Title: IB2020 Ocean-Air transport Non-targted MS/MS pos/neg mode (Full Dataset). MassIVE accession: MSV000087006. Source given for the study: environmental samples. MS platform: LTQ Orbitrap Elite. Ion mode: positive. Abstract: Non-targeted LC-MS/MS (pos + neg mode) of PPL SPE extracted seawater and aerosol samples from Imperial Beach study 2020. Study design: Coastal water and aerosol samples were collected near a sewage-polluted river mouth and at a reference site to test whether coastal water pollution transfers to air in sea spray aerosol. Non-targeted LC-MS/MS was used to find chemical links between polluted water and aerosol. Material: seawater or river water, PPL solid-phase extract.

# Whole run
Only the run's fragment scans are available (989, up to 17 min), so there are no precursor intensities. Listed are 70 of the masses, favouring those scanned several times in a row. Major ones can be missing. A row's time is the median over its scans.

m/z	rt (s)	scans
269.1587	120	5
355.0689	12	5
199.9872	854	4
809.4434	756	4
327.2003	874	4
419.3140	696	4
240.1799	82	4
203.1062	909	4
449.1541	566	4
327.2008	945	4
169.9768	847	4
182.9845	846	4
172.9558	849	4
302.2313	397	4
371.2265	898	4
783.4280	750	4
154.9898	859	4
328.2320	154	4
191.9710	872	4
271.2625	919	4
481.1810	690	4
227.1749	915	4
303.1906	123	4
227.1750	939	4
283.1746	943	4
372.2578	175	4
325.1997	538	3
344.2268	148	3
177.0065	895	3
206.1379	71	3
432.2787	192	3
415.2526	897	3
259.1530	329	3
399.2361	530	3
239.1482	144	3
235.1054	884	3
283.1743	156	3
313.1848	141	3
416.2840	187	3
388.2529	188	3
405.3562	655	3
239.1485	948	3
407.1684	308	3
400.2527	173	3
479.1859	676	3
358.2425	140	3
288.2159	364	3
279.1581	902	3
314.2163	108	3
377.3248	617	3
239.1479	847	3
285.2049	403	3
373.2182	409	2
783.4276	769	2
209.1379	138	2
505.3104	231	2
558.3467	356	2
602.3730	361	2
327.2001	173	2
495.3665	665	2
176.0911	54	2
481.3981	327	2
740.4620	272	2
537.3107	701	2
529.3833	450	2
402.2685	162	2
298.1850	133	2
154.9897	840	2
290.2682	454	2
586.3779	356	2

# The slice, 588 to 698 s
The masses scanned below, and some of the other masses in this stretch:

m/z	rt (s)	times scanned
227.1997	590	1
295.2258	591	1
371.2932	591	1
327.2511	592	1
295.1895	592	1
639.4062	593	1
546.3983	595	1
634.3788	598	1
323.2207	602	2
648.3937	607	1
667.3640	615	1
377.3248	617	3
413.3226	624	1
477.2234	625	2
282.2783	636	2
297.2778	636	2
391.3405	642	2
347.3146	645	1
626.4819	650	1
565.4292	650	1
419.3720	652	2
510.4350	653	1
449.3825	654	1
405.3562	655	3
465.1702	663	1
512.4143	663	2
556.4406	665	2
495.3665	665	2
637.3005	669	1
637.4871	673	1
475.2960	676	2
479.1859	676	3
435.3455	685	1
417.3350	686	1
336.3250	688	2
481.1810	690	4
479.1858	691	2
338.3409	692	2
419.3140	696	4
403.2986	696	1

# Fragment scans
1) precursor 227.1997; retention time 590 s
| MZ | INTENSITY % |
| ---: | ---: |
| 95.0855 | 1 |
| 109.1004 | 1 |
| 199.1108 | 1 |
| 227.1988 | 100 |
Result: Composition C14H27O2+; not identified further. Estimated probability 0.98.
Peak formulas, by exact mass:
227.1988 C14H27O2+ (precursor)
109.1004 C8H13+
95.0855 C7H11+

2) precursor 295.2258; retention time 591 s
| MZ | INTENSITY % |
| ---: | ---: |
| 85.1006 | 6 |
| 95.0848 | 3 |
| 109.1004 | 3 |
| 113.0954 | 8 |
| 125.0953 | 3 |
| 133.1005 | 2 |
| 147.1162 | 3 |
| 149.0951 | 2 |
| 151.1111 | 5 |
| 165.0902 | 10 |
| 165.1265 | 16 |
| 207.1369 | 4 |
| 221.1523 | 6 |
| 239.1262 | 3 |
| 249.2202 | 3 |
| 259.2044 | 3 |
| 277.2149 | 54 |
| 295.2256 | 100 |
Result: C18H31O3+; most likely C18H30O3 as [M+H]+. No structure assigned. Estimated probability 0.85.
Peak formulas, by exact mass:
295.2256 C18H31O3+ (precursor)
277.2149 C18H29O2+ (loss of H2O)
259.2044 C18H27O+ (loss of 2 H2O)
249.2202 C17H29O+ (loss of CH2O2)
221.1523 C14H21O2+ (loss of C4H10O)
207.1369 C13H19O2+ (loss of C5H12O)
165.1265 C11H17O+
165.0902 C10H13O2+
151.1111 C10H15O+
149.0951 C10H13O+
147.1162 C11H15+
133.1005 C10H13+
125.0953 C8H13O+
113.0954 C7H13O+
109.1004 C8H13+
95.0848 C7H11+
85.1006 C6H13+

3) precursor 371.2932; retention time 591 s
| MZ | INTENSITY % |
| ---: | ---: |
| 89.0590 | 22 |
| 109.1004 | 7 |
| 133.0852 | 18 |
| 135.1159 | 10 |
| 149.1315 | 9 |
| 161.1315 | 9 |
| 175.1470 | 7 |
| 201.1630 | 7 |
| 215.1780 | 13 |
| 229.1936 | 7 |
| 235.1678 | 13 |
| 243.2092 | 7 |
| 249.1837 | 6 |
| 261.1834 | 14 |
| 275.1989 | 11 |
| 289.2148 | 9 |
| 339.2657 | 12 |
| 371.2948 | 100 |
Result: [M+H-2H2O]+ of C25H42O4; probably Methyl Deoxycholate, COC(=O)CCC(C)C1CCC2C3CCC4CC(O)CCC4(C)C3CC(O)C12C or a near isomer. Estimated probability 0.73.
Ranked candidates for C25H42O4 [M+H-2H2O]+:
Methyl Deoxycholate, COC(=O)CCC(C)C1CCC2C3CCC4CC(O)CCC4(C)C3CC(O)C12C 0.12
COC(=O)CCC(C)C1CCC2C3C(O)CC4CC(O)CCC4(C)C3CCC12C 0.04
not listed 0.84
Peak formulas, by exact mass:
371.2948 C25H39O2+ (precursor)
339.2657 C24H35O+ (loss of CH4O)
289.2148 C19H29O2+ (loss of C6H10)
275.1989 C18H27O2+ (loss of C7H12)
261.1834 C17H25O2+
249.1837 C16H25O2+
243.2092 C18H27+
235.1678 C15H23O2+
229.1936 C17H25+
215.1780 C16H23+
201.1630 C15H21+
175.1470 C13H19+
161.1315 C12H17+
149.1315 C11H17+
135.1159 C10H15+
109.1004 C8H13+

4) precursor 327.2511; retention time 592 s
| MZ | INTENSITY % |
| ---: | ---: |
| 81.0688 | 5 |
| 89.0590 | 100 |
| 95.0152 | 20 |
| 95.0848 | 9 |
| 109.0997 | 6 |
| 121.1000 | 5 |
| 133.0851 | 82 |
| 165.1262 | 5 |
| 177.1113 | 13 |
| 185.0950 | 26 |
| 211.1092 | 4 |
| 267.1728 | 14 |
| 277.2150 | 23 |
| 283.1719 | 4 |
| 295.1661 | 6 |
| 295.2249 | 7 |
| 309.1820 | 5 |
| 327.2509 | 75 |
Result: Tentative formulas, best first: C19H35O4+, score 0.51. If right, neutral C19H34O4, [M+H]+. Assuming C19H35O4+: assigned ions: 295.2249 C18H31O3+, 277.2150 C18H29O2+, 165.1262 C11H17O+, 121.1000 C9H13+, 109.0997 C8H13+, 95.0848 C7H11+, 81.0688 C6H9+.

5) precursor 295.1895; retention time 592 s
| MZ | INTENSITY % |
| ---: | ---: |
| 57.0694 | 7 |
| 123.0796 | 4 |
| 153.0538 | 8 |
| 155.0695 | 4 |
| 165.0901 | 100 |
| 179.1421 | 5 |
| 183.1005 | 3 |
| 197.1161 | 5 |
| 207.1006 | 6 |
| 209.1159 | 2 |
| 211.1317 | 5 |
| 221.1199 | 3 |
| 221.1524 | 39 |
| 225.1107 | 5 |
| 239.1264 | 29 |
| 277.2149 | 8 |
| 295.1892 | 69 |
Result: C17H27O4+; most likely C17H26O4 as [M+H]+. No structure assigned. Estimated probability 0.93.
Peak formulas, by exact mass:
295.1892 C17H27O4+ (precursor)
239.1264 C13H19O4+ (loss of C4H8)
225.1107 C12H17O4+ (loss of C5H10)
221.1524 C14H21O2+ (loss of C3H6O2)
211.1317 C12H19O3+ (loss of C5H8O)
207.1006 C12H15O3+ (loss of C5H12O)
197.1161 C11H17O3+ (loss of C6H10O)
179.1421 C12H19O+
165.0901 C10H13O2+
153.0538 C8H9O3+
123.0796 C8H11O+
57.0694 C4H9+

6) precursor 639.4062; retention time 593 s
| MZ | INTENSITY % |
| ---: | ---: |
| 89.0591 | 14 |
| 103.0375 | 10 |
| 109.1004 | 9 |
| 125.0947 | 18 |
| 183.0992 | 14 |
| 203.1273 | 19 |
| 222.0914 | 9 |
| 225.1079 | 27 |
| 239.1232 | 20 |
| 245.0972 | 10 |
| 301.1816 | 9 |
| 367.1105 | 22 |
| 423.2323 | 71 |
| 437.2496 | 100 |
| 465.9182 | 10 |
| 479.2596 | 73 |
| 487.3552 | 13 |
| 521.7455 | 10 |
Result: Composition C33H60NaO10+; not identified further. This ion alone may not settle the call. Estimated probability 0.94.
Peak formulas, by exact mass:
479.2596 C24H40NaO8+
423.2323 C21H36NaO7+
245.0972 C9H18NaO6+
239.1232 C11H20NaO4+
225.1079 C10H18NaO4+
203.1273 C10H19O4+
125.0947 C8H13O+
109.1004 C8H13+
103.0375 C4H7O3+
89.0591 C4H9O2+

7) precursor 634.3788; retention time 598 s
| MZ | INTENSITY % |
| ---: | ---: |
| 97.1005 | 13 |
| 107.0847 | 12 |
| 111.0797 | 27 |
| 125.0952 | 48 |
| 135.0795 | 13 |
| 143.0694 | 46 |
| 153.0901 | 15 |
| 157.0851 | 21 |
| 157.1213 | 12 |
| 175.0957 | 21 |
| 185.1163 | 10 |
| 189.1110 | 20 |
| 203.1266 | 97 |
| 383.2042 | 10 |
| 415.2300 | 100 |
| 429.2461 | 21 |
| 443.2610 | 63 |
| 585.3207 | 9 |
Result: C31H56NO12+; most likely C31H52O12 as [M+NH4]+. No structure assigned. Estimated probability 0.99.
Peak formulas, by exact mass:
443.2610 C23H39O8+
429.2461 C22H37O8+
415.2300 C21H35O8+
383.2042 C20H31O7+
203.1266 C10H19O4+
189.1110 C9H17O4+
185.1163 C10H17O3+
175.0957 C8H15O4+
157.1213 C9H17O2+
157.0851 C8H13O3+
153.0901 C9H13O2+
143.0694 C7H11O3+
135.0795 C9H11O+
125.0952 C8H13O+
111.0797 C7H11O+
107.0847 C8H11+
97.1005 C7H13+

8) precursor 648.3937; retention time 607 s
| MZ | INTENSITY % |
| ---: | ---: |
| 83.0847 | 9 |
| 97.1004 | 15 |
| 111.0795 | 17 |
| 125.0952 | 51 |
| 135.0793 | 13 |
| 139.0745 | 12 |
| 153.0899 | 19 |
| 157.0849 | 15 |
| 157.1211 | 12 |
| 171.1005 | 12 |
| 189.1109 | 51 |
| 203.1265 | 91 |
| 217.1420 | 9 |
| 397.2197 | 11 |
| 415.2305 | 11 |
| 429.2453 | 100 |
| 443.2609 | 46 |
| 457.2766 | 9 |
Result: C32H58NO12+; most likely C32H54O12 as [M+NH4]+. No structure assigned. Estimated probability 0.99.
Peak formulas, by exact mass:
457.2766 C24H41O8+
443.2609 C23H39O8+
429.2453 C22H37O8+
415.2305 C21H35O8+
397.2197 C21H33O7+
217.1420 C11H21O4+
203.1265 C10H19O4+
189.1109 C9H17O4+
171.1005 C9H15O3+
157.1211 C9H17O2+
157.0849 C8H13O3+
153.0899 C9H13O2+
139.0745 C8H11O2+
135.0793 C9H11O+
125.0952 C8H13O+
111.0795 C7H11O+
97.1004 C7H13+
83.0847 C6H11+

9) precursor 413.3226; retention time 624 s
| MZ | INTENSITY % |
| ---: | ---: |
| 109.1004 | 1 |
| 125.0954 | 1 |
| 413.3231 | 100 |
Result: C22H46NaO5+; most likely C22H46O5 as [M+Na]+. No structure assigned. This ion alone may not settle the call. Estimated probability 0.90.
Peak formulas, by exact mass:
413.3231 C22H46NaO5+ (precursor)
125.0954 C8H13O+
109.1004 C8H13+

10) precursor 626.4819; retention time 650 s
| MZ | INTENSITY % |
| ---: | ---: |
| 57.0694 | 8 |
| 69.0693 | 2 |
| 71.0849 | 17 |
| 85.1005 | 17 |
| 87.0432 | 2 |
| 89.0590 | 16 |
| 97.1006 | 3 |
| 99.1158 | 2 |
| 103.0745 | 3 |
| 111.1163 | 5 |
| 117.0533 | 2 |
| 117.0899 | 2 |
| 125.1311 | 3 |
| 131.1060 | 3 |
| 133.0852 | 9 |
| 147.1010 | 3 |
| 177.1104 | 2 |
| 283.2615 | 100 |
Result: C32H68NO10+; most likely C32H64O10 as [M+NH4]+. No structure assigned. Estimated probability 0.99.
Ranked candidates for C32H64O10 [M+NH4]+:
CCCCCCCCCCCCCCCC(=O)OCCOCCOCCOCCOCCOCCOCCOCCO 0.50
not listed 0.50
Peak formulas, by exact mass:
283.2615 C18H35O2+
133.0852 C6H13O3+
111.1163 C8H15+
89.0590 C4H9O2+
85.1005 C6H13+
71.0849 C5H11+
57.0694 C4H9+

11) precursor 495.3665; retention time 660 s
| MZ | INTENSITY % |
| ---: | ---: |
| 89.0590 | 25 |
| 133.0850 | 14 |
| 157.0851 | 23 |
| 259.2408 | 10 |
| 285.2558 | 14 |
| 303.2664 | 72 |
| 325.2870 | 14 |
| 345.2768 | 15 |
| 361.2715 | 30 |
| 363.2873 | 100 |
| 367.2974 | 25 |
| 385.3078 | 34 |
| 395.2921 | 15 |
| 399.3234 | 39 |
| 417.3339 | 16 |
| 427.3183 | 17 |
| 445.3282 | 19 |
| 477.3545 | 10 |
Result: C29H51O6+; most likely C29H50O6 as [M+H]+. No structure assigned. Estimated probability 0.94.
Peak formulas, by exact mass:
477.3545 C29H49O5+ (loss of H2O)
445.3282 C28H45O4+
427.3183 C28H43O3+
417.3339 C27H45O3+ (loss of C2H6O3)
399.3234 C27H43O2+
395.2921 C27H39O2+
385.3078 C26H41O2+
367.2974 C26H39O+
363.2873 C23H39O3+
361.2715 C23H37O3+
345.2768 C23H37O2+
303.2664 C21H35O+
285.2558 C21H33+
259.2408 C19H31+
157.0851 C8H13O3+

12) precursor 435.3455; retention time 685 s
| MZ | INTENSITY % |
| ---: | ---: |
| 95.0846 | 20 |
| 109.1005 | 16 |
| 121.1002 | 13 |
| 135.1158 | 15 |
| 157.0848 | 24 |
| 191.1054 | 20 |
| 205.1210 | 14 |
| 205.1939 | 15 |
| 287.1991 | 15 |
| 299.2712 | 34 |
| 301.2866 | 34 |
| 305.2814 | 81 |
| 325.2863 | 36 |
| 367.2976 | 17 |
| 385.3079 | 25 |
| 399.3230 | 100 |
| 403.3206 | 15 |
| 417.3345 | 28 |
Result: Composition C27H47O4+; not identified further. Estimated probability 1.00.
Peak formulas, by exact mass:
417.3345 C27H45O3+ (loss of H2O)
399.3230 C27H43O2+ (loss of 2 H2O)
385.3079 C26H41O2+
367.2976 C26H39O+
325.2863 C24H37+
305.2814 C21H37O+
301.2866 C22H37+
299.2712 C22H35+
205.1939 C15H25+
205.1210 C13H17O2+
191.1054 C12H15O2+
157.0848 C8H13O3+
135.1158 C10H15+
121.1002 C9H13+
109.1005 C8H13+
95.0846 C7H11+

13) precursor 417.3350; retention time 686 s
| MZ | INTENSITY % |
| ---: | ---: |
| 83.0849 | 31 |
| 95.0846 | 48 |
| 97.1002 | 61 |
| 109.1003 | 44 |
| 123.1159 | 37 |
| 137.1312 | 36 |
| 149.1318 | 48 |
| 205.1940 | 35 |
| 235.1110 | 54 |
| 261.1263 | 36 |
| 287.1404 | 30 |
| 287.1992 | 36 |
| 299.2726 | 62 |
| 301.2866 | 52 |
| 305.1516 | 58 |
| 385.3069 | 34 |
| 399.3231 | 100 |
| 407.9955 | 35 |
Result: Mass differences fit H2O to 399.3231, CH4O to 385.3069. Fragments with one fitting formula: 149.1318 C11H17+, 137.1312 C10H17+, 123.1159 C9H15+, 109.1003 C8H13+, 97.1002 C7H13+, 95.0846 C7H11+, 83.0849 C6H11+.

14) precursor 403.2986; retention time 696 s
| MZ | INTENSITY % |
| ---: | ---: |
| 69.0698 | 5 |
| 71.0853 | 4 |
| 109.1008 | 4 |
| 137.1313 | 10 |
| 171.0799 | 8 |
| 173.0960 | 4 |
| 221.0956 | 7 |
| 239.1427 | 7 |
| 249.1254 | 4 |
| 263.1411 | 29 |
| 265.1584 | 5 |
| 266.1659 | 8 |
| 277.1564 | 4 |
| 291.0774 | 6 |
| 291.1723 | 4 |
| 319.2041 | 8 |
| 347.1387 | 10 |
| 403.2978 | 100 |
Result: Fragments with one fitting formula: 137.1313 C10H17+, 109.1008 C8H13+, 71.0853 C5H11+, 69.0698 C5H9+.

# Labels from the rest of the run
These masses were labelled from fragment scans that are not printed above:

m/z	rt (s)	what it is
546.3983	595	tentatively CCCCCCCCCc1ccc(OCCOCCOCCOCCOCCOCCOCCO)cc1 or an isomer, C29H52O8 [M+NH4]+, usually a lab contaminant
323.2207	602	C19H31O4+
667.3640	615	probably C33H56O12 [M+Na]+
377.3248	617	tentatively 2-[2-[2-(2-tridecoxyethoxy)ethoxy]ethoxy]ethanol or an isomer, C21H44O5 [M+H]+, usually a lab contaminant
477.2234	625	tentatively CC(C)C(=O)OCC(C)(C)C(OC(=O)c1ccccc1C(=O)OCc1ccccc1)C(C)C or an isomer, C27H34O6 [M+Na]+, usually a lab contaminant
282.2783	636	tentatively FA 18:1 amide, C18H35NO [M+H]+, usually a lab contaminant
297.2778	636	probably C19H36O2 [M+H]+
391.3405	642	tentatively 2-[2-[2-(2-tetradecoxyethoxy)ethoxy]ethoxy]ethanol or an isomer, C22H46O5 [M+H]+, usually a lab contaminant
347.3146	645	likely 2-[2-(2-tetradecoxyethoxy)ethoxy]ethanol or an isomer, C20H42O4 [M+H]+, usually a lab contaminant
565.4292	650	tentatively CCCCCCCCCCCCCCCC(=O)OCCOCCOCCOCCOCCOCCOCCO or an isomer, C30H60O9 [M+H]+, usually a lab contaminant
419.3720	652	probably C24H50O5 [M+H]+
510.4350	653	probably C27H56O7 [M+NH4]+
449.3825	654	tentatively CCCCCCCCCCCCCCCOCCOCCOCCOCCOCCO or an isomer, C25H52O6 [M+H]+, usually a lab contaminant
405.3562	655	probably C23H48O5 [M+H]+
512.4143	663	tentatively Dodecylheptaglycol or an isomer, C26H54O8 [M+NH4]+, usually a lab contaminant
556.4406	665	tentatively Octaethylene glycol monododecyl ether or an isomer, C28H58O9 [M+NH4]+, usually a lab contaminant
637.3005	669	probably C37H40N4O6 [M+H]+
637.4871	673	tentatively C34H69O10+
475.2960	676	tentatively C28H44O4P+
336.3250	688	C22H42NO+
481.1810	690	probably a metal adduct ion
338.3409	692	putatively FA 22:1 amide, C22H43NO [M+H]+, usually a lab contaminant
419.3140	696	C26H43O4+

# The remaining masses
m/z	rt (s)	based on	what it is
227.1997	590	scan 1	C14H27O2+
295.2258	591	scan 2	probably C18H30O3 [M+H]+
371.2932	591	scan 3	likely Methyl Deoxycholate or an isomer, C25H42O4 [M+H-2H2O]+
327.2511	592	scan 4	no label
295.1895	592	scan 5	probably C17H26O4 [M+H]+
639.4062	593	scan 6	probably C33H60NaO10+
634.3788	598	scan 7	probably C31H52O12 [M+NH4]+
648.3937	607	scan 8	probably C32H54O12 [M+NH4]+
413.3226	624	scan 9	probably C22H46O5 [M+Na]+
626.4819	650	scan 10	probably C32H64O10 [M+NH4]+
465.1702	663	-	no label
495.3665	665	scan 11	probably C29H50O6 [M+H]+
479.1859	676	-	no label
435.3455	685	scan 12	C27H47O4+
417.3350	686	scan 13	no label
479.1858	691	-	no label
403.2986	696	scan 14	no label